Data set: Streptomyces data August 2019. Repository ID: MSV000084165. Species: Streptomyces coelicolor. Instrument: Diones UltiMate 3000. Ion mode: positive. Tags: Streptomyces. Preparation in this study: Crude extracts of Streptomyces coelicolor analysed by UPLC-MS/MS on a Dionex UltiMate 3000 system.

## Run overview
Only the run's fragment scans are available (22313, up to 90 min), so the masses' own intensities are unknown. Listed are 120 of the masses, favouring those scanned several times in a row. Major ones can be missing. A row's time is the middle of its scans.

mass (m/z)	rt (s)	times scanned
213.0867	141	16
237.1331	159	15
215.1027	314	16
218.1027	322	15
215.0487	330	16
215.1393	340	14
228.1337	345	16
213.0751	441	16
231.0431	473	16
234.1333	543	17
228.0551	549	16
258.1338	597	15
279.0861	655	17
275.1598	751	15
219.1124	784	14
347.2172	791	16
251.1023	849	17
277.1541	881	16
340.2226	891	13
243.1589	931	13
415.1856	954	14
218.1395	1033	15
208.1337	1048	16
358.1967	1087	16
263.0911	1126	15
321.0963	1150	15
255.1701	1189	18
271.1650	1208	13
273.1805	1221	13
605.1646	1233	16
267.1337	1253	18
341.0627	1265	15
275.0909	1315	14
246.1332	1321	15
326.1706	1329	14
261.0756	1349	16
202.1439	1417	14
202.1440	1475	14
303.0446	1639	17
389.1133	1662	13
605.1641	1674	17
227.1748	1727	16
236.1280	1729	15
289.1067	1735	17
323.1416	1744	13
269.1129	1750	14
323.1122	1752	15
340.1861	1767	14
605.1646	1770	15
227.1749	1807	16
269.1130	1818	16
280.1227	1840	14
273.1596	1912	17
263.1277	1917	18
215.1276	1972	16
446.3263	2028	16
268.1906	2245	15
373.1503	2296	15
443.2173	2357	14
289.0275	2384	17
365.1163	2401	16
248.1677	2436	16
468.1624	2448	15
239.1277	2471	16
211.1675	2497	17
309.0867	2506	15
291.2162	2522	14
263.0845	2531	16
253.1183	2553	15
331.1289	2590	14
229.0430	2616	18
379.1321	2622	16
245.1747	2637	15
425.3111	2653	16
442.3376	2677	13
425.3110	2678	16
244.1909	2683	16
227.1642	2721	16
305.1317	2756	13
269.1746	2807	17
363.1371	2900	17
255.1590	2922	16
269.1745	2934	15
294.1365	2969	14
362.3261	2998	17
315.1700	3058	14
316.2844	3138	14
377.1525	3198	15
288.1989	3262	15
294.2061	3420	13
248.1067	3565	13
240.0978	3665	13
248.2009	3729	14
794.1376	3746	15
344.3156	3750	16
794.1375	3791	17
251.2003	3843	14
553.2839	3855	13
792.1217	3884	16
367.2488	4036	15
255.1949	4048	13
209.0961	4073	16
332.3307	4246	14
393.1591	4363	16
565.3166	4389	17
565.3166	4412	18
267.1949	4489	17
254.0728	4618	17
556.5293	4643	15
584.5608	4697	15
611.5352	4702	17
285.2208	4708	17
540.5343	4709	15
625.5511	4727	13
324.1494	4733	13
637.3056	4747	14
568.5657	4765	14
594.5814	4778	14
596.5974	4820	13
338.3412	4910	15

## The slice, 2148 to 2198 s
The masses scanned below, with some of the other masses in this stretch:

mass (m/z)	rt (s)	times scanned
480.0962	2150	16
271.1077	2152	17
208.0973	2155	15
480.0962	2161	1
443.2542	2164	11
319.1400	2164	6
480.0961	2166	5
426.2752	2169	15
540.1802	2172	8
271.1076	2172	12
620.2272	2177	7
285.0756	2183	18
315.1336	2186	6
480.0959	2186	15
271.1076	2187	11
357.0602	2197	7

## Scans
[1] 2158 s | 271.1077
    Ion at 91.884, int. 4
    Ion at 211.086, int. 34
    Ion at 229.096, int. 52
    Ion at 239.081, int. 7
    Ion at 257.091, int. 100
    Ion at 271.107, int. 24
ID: C15H15N2O3+; most likely C15H14N2O3 as [M+H]+. No structure assigned.
Chance of each structure for C15H14N2O3 [M+H]+:
  Sphecoline C, COC(=O)c1cc2c([nH]c3ccccc32)c(C(C)O)n1, p=0.14
  COC(=O)c1cc2c([nH]c3ccccc32)c(CCO)n1 (in silico), p=0.04
  something else, p=0.82

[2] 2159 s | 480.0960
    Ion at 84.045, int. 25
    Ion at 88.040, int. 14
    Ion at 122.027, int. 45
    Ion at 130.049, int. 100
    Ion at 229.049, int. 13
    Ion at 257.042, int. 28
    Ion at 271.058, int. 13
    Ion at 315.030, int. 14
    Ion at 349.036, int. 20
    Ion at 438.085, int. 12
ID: C21H22NO10S+; most likely C21H21NO10S as [M+H]+. No structure assigned. Class: Carboxylic acids and derivatives.

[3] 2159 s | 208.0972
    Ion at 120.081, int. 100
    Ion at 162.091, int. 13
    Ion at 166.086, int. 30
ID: N-acetylphenylalanine, C11H13NO3, [M+H]+, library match (level 2). SMILES CC(=O)NC(Cc1ccccc1)C(=O)O

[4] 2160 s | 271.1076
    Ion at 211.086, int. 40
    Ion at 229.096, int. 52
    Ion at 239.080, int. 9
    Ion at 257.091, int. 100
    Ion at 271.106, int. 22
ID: C15H15N2O3+; most likely C15H14N2O3 as [M+H]+. No structure assigned.
Chance of each structure for C15H14N2O3 [M+H]+:
  Sphecoline C, COC(=O)c1cc2c([nH]c3ccccc32)c(C(C)O)n1, p=0.14
  COC(=O)c1cc2c([nH]c3ccccc32)c(CCO)n1 (in silico), p=0.04
  something else, p=0.82

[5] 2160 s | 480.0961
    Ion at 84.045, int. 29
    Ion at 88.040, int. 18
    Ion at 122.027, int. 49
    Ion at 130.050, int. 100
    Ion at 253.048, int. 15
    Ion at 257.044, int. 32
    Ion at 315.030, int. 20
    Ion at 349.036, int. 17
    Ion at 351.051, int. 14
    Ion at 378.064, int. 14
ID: C21H22NO10S+; most likely C21H21NO10S as [M+H]+. No structure assigned.

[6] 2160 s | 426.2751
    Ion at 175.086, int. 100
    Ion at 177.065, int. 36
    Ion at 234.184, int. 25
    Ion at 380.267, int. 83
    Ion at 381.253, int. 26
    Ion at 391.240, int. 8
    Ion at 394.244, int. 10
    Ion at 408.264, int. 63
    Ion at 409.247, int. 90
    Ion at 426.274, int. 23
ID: Ion formula C25H36N3O3+; adduct and structure open.

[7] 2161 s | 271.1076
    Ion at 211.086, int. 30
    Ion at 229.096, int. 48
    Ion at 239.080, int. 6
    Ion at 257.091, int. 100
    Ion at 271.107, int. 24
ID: C15H15N2O3+; most likely C15H14N2O3 as [M+H]+. No structure assigned.
Chance of each structure for C15H14N2O3 [M+H]+:
  Sphecoline C, COC(=O)c1cc2c([nH]c3ccccc32)c(C(C)O)n1, p=0.14
  COC(=O)c1cc2c([nH]c3ccccc32)c(CCO)n1 (in silico), p=0.04
  something else, p=0.82

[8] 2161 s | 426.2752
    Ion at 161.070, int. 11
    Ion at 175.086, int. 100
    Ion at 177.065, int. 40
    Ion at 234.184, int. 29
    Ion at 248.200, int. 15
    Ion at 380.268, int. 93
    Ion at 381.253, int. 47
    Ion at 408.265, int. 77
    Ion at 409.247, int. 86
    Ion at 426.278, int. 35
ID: Ion formula C25H36N3O3+; adduct and structure open.

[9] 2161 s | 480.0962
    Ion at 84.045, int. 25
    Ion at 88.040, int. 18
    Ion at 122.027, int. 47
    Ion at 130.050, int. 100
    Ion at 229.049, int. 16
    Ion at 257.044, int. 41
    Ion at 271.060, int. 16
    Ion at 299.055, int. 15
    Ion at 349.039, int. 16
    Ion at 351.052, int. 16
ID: C21H22NO10S+; most likely C21H21NO10S as [M+H]+. No structure assigned.

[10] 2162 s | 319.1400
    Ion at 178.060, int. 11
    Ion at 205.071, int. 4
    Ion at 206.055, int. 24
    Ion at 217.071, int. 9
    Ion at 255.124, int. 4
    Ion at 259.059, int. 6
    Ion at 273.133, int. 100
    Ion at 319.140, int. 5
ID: C15H19N4O4+; most likely C15H18N4O4 as [M+H]+. No structure assigned. Class: Carboxylic acids and derivatives.
Chance of each structure for C15H18N4O4 [M+H]+:
  CCC(C)C(NC(=O)c1ccc2nc(C)[nH]c(=O)c2n1)C(=O)O (in silico), p=0.15
  something else, p=0.85

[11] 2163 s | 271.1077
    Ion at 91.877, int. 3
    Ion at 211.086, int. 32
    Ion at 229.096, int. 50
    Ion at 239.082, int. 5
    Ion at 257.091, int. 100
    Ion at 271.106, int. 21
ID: C15H15N2O3+; most likely C15H14N2O3 as [M+H]+. No structure assigned.
Chance of each structure for C15H14N2O3 [M+H]+:
  Sphecoline C, COC(=O)c1cc2c([nH]c3ccccc32)c(C(C)O)n1, p=0.14
  COC(=O)c1cc2c([nH]c3ccccc32)c(CCO)n1 (in silico), p=0.04
  something else, p=0.82

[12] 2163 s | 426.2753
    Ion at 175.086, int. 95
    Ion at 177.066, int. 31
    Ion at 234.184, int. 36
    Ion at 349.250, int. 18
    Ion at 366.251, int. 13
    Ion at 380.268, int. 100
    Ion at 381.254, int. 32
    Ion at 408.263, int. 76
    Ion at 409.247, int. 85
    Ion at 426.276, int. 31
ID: Ion formula C25H36N3O3+; adduct and structure open.

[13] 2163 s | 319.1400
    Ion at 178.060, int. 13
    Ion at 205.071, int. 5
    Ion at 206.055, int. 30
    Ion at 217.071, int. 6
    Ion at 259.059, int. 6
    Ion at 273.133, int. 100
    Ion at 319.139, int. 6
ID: C15H19N4O4+; most likely C15H18N4O4 as [M+H]+. No structure assigned.
Chance of each structure for C15H18N4O4 [M+H]+:
  CCC(C)C(NC(=O)c1ccc2nc(C)[nH]c(=O)c2n1)C(=O)O (in silico), p=0.15
  something else, p=0.85

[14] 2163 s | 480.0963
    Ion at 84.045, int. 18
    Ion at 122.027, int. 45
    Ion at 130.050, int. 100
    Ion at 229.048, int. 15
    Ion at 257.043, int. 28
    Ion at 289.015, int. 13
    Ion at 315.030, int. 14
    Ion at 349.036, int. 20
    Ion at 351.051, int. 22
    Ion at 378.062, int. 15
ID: C21H22NO10S+; most likely C21H21NO10S as [M+H]+. No structure assigned. Class: Carboxylic acids and derivatives.

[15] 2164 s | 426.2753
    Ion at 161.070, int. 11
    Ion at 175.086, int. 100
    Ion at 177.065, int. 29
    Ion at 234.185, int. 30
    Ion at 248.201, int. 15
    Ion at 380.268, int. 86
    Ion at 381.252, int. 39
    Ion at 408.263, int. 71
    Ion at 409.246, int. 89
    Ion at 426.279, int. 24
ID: Ion formula C25H36N3O3+; adduct and structure open.

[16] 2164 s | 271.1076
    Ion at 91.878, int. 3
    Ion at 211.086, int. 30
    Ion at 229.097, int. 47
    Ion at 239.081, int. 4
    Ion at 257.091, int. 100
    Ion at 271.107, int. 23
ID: C15H15N2O3+; most likely C15H14N2O3 as [M+H]+. No structure assigned.
Chance of each structure for C15H14N2O3 [M+H]+:
  Sphecoline C, COC(=O)c1cc2c([nH]c3ccccc32)c(C(C)O)n1, p=0.14
  COC(=O)c1cc2c([nH]c3ccccc32)c(CCO)n1 (in silico), p=0.04
  something else, p=0.82

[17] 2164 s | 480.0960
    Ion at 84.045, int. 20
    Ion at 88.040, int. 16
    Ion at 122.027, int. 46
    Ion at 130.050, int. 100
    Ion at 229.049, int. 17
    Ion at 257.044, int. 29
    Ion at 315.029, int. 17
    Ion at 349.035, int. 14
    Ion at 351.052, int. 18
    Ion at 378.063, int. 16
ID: C21H22NO10S+; most likely C21H21NO10S as [M+H]+. No structure assigned. Class: Carboxylic acids and derivatives.

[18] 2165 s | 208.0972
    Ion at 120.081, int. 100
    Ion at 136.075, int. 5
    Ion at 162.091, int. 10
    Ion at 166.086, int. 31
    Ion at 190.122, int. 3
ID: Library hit: N-acetylphenylalanine; C11H13NO3; [M+H]+; CC(=O)NC(Cc1ccccc1)C(=O)O.

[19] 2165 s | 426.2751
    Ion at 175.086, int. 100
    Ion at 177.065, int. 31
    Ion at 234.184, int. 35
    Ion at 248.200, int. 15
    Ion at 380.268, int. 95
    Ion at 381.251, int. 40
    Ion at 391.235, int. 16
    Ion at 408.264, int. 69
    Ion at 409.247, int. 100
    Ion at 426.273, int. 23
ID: Ion formula C25H36N3O3+; adduct and structure open.

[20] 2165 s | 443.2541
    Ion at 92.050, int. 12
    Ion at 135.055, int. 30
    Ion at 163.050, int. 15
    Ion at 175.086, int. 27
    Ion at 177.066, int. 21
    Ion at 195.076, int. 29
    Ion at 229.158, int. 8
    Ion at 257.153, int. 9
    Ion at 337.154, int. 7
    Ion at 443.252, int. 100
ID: C25H35N2O5+; most likely C25H34N2O5 as [M+H]+. No structure assigned.

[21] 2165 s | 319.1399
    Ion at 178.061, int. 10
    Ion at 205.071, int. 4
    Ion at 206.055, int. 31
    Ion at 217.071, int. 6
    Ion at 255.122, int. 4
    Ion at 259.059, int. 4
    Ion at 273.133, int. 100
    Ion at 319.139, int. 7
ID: C15H19N4O4+; most likely C15H18N4O4 as [M+H]+. No structure assigned. Class: Carboxylic acids and derivatives.
Chance of each structure for C15H18N4O4 [M+H]+:
  CCC(C)C(NC(=O)c1ccc2nc(C)[nH]c(=O)c2n1)C(=O)O (in silico), p=0.15
  something else, p=0.85

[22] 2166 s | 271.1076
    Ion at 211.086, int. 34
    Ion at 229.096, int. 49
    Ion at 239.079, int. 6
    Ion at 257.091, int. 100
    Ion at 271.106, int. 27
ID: C15H15N2O3+; most likely C15H14N2O3 as [M+H]+. No structure assigned.
Chance of each structure for C15H14N2O3 [M+H]+:
  Sphecoline C, COC(=O)c1cc2c([nH]c3ccccc32)c(C(C)O)n1, p=0.14
  COC(=O)c1cc2c([nH]c3ccccc32)c(CCO)n1 (in silico), p=0.04
  something else, p=0.82

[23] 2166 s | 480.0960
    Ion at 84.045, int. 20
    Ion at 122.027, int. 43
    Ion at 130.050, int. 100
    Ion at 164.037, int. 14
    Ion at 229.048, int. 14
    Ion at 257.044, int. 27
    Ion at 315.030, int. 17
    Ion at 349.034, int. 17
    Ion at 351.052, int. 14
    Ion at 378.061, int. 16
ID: C21H22NO10S+; most likely C21H21NO10S as [M+H]+. No structure assigned.

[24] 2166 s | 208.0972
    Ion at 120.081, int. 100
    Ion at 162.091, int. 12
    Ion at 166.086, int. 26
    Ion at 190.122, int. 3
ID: [M+H]+ of N-acetylphenylalanine (C11H13NO3); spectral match. OC(=O)C(Cc1ccccc1)NC(C)=O

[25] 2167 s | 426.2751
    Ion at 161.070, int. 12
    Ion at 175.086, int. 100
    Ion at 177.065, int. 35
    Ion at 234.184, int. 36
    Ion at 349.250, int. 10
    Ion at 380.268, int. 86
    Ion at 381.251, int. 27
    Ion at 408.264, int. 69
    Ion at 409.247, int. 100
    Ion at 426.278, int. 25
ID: Ion formula C25H36N3O3+; adduct and structure open.

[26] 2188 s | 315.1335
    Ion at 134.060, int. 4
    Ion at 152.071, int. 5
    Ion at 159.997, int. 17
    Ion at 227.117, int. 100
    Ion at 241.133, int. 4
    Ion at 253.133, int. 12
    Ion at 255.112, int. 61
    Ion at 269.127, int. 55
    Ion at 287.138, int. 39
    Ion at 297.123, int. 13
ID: C17H19N2O4+; most likely C17H18N2O4 as [M+H]+. No structure assigned.
Chance of each structure for C17H18N2O4 [M+H]+:
  C=CC1=C(C)C(=O)NC1=Cc1[nH]c(C=O)c(CCC(=O)O)c1C, p=0.27
  C=CC1=C(C)C(=Cc2[nH]c(C=O)c(CCC(=O)O)c2C)NC1=O, p=0.06
  something else, p=0.67

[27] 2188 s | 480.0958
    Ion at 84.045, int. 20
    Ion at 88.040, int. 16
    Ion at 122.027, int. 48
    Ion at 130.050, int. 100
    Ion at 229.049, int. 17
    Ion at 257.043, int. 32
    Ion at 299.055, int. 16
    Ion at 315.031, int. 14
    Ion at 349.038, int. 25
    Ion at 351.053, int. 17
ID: C21H22NO10S+; most likely C21H21NO10S as [M+H]+. No structure assigned.

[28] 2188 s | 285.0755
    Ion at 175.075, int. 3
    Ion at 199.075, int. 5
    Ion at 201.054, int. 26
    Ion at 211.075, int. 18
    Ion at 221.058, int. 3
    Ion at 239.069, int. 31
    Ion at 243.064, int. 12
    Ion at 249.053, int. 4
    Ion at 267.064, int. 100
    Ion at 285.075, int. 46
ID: Level 2: 2-(4,5-dihydroxy-2-methylnaphthalen-1-yl)-6-hydroxypyran-4-one | C16H12O5 | [M+H]+ | c1(O)cc(C)c(-c2cc(=O)cc(O)o2)c2cccc(O)c12 Alternative with the same formula: Dehydromutactin (Cc1cc(O)c2c(O)cccc2c1-c1cc(O)cc(=O)o1).

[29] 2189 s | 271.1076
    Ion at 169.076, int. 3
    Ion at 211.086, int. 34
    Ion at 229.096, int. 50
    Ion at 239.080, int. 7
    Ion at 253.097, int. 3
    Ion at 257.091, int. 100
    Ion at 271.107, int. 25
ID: C15H15N2O3+; most likely C15H14N2O3 as [M+H]+. No structure assigned.
Chance of each structure for C15H14N2O3 [M+H]+:
  Sphecoline C, COC(=O)c1cc2c([nH]c3ccccc32)c(C(C)O)n1, p=0.14
  COC(=O)c1cc2c([nH]c3ccccc32)c(CCO)n1 (in silico), p=0.04
  something else, p=0.82

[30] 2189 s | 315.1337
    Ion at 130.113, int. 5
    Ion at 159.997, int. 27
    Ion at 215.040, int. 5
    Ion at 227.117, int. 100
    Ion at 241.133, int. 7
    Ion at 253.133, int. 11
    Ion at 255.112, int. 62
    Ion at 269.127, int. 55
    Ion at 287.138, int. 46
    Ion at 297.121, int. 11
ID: C17H19N2O4+; most likely C17H18N2O4 as [M+H]+. No structure assigned.

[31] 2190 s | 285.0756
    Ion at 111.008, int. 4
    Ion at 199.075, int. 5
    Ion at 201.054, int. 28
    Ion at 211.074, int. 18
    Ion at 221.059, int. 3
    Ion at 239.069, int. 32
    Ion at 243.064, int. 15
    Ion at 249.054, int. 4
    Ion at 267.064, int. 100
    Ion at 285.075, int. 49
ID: [M+H]+, C16H12O5, Cc1cc(O)c2c(O)cccc2c1-c1cc(=O)cc(O)o1, 2-(4,5-dihydroxy-2-methylnaphthalen-1-yl)-6-hydroxypyran-4-one [level 2] The isomer Dehydromutactin (Cc1cc(O)c2c(O)cccc2c1-c1cc(O)cc(=O)o1) fits about as well.

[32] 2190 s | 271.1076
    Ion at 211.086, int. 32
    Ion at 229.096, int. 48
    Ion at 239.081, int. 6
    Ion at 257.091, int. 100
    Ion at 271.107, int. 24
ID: C15H15N2O3+; most likely C15H14N2O3 as [M+H]+. No structure assigned.
Chance of each structure for C15H14N2O3 [M+H]+:
  Sphecoline C, COC(=O)c1cc2c([nH]c3ccccc32)c(C(C)O)n1, p=0.14
  COC(=O)c1cc2c([nH]c3ccccc32)c(CCO)n1 (in silico), p=0.04
  something else, p=0.82

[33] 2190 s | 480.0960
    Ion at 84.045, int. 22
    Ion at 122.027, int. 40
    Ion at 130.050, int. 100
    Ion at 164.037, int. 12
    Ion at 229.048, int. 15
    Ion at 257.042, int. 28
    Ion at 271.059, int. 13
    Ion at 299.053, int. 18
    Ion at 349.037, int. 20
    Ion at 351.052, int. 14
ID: C21H22NO10S+; most likely C21H21NO10S as [M+H]+. No structure assigned.

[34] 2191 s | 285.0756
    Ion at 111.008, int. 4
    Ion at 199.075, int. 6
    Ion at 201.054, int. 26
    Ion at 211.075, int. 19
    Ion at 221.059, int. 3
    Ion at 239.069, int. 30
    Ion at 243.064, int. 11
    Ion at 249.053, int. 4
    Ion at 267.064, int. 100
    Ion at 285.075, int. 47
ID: C16H12O5, seen as [M+H]+. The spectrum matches 2-(4,5-dihydroxy-2-methylnaphthalen-1-yl)-6-hydroxypyran-4-one, c1(C)cc(O)c2c(O)cccc2c1-c1cc(=O)cc(O)o1 (MSI level 2). Could also be Dehydromutactin (Cc1cc(O)c2c(O)cccc2c1-c1cc(O)cc(=O)o1).

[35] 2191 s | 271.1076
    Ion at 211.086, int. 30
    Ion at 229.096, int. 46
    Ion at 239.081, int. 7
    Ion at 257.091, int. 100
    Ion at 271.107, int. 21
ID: C15H15N2O3+; most likely C15H14N2O3 as [M+H]+. No structure assigned.
Chance of each structure for C15H14N2O3 [M+H]+:
  Sphecoline C, COC(=O)c1cc2c([nH]c3ccccc32)c(C(C)O)n1, p=0.14
  COC(=O)c1cc2c([nH]c3ccccc32)c(CCO)n1 (in silico), p=0.04
  something else, p=0.82

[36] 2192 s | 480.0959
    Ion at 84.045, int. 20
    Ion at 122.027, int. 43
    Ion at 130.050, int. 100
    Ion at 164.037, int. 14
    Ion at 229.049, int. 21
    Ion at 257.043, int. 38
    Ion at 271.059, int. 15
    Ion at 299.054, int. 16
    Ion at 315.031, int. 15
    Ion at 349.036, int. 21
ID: C21H22NO10S+; most likely C21H21NO10S as [M+H]+. No structure assigned.

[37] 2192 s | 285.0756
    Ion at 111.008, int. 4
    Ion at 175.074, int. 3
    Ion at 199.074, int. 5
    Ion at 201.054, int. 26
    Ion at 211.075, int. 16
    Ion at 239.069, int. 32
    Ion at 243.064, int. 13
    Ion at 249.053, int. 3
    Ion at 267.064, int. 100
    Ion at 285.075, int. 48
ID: [M+H]+ of 2-(4,5-dihydroxy-2-methylnaphthalen-1-yl)-6-hydroxypyran-4-one (C16H12O5); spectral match. Cc1cc(O)c2c(O)cccc2c1-c1cc(=O)cc(O)o1 Alternative with the same formula: Dehydromutactin (Cc1cc(O)c2c(O)cccc2c1-c1cc(O)cc(=O)o1).

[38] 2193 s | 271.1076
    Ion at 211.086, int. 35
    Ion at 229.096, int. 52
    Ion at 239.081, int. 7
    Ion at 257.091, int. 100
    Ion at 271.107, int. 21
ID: C15H15N2O3+; most likely C15H14N2O3 as [M+H]+. No structure assigned.
Chance of each structure for C15H14N2O3 [M+H]+:
  Sphecoline C, COC(=O)c1cc2c([nH]c3ccccc32)c(C(C)O)n1, p=0.14
  COC(=O)c1cc2c([nH]c3ccccc32)c(CCO)n1 (in silico), p=0.04
  something else, p=0.82

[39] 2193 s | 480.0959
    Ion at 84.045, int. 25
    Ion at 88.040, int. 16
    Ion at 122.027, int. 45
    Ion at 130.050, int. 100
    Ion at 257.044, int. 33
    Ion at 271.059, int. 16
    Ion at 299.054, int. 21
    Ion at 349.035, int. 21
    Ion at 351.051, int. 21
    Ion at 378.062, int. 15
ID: C21H22NO10S+; most likely C21H21NO10S as [M+H]+. No structure assigned.

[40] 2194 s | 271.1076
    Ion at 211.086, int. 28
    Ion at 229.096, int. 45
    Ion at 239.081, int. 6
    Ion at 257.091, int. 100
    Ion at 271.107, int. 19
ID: C15H15N2O3+; most likely C15H14N2O3 as [M+H]+. No structure assigned.
Chance of each structure for C15H14N2O3 [M+H]+:
  Sphecoline C, COC(=O)c1cc2c([nH]c3ccccc32)c(C(C)O)n1, p=0.14
  COC(=O)c1cc2c([nH]c3ccccc32)c(CCO)n1 (in silico), p=0.04
  something else, p=0.82

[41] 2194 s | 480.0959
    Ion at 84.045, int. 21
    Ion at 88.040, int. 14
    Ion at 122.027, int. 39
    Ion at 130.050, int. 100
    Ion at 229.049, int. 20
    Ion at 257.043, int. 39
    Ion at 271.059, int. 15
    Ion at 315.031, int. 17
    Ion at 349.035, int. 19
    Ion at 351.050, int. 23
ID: C21H22NO10S+; most likely C21H21NO10S as [M+H]+. No structure assigned.

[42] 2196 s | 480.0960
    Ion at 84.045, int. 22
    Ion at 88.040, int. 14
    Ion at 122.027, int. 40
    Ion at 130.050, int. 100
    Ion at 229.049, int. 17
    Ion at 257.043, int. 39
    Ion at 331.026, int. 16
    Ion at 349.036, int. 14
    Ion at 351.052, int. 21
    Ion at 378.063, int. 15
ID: C21H22NO10S+; most likely C21H21NO10S as [M+H]+. No structure assigned.

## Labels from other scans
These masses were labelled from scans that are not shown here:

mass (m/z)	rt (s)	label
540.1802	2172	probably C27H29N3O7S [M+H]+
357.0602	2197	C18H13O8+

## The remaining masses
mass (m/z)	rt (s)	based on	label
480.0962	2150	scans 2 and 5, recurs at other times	probably C21H21NO10S [M+H]+ (perhaps background, or a peak's tail)
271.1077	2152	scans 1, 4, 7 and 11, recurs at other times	probably C15H14N2O3 [M+H]+ (perhaps background, or a peak's tail)
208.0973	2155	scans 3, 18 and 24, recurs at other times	putatively N-acetylphenylalanine, C11H13NO3 [M+H]+ (perhaps background, or a peak's tail)
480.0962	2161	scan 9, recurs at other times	probably C21H21NO10S [M+H]+ (perhaps background, or a peak's tail)
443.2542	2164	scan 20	probably C25H34N2O5 [M+H]+
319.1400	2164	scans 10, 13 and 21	probably C15H18N4O4 [M+H]+
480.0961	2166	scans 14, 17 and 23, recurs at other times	probably C21H21NO10S [M+H]+ (perhaps background, or a peak's tail)
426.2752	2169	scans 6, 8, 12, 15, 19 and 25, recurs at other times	C25H36N3O3+ (perhaps background, or a peak's tail)
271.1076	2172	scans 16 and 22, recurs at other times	probably C15H14N2O3 [M+H]+ (perhaps background, or a peak's tail)
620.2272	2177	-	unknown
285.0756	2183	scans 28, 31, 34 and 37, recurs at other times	putatively 2-(4,5-dihydroxy-2-methylnaphthalen-1-yl)-6-hydroxypyran-4-one or an isomer, C16H12O5 [M+H]+ (perhaps background, or a peak's tail)
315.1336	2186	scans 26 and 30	probably C17H18N2O4 [M+H]+
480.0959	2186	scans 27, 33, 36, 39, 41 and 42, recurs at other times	probably C21H21NO10S [M+H]+ (perhaps background, or a peak's tail)
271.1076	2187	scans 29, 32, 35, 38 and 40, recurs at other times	probably C15H14N2O3 [M+H]+ (perhaps background, or a peak's tail)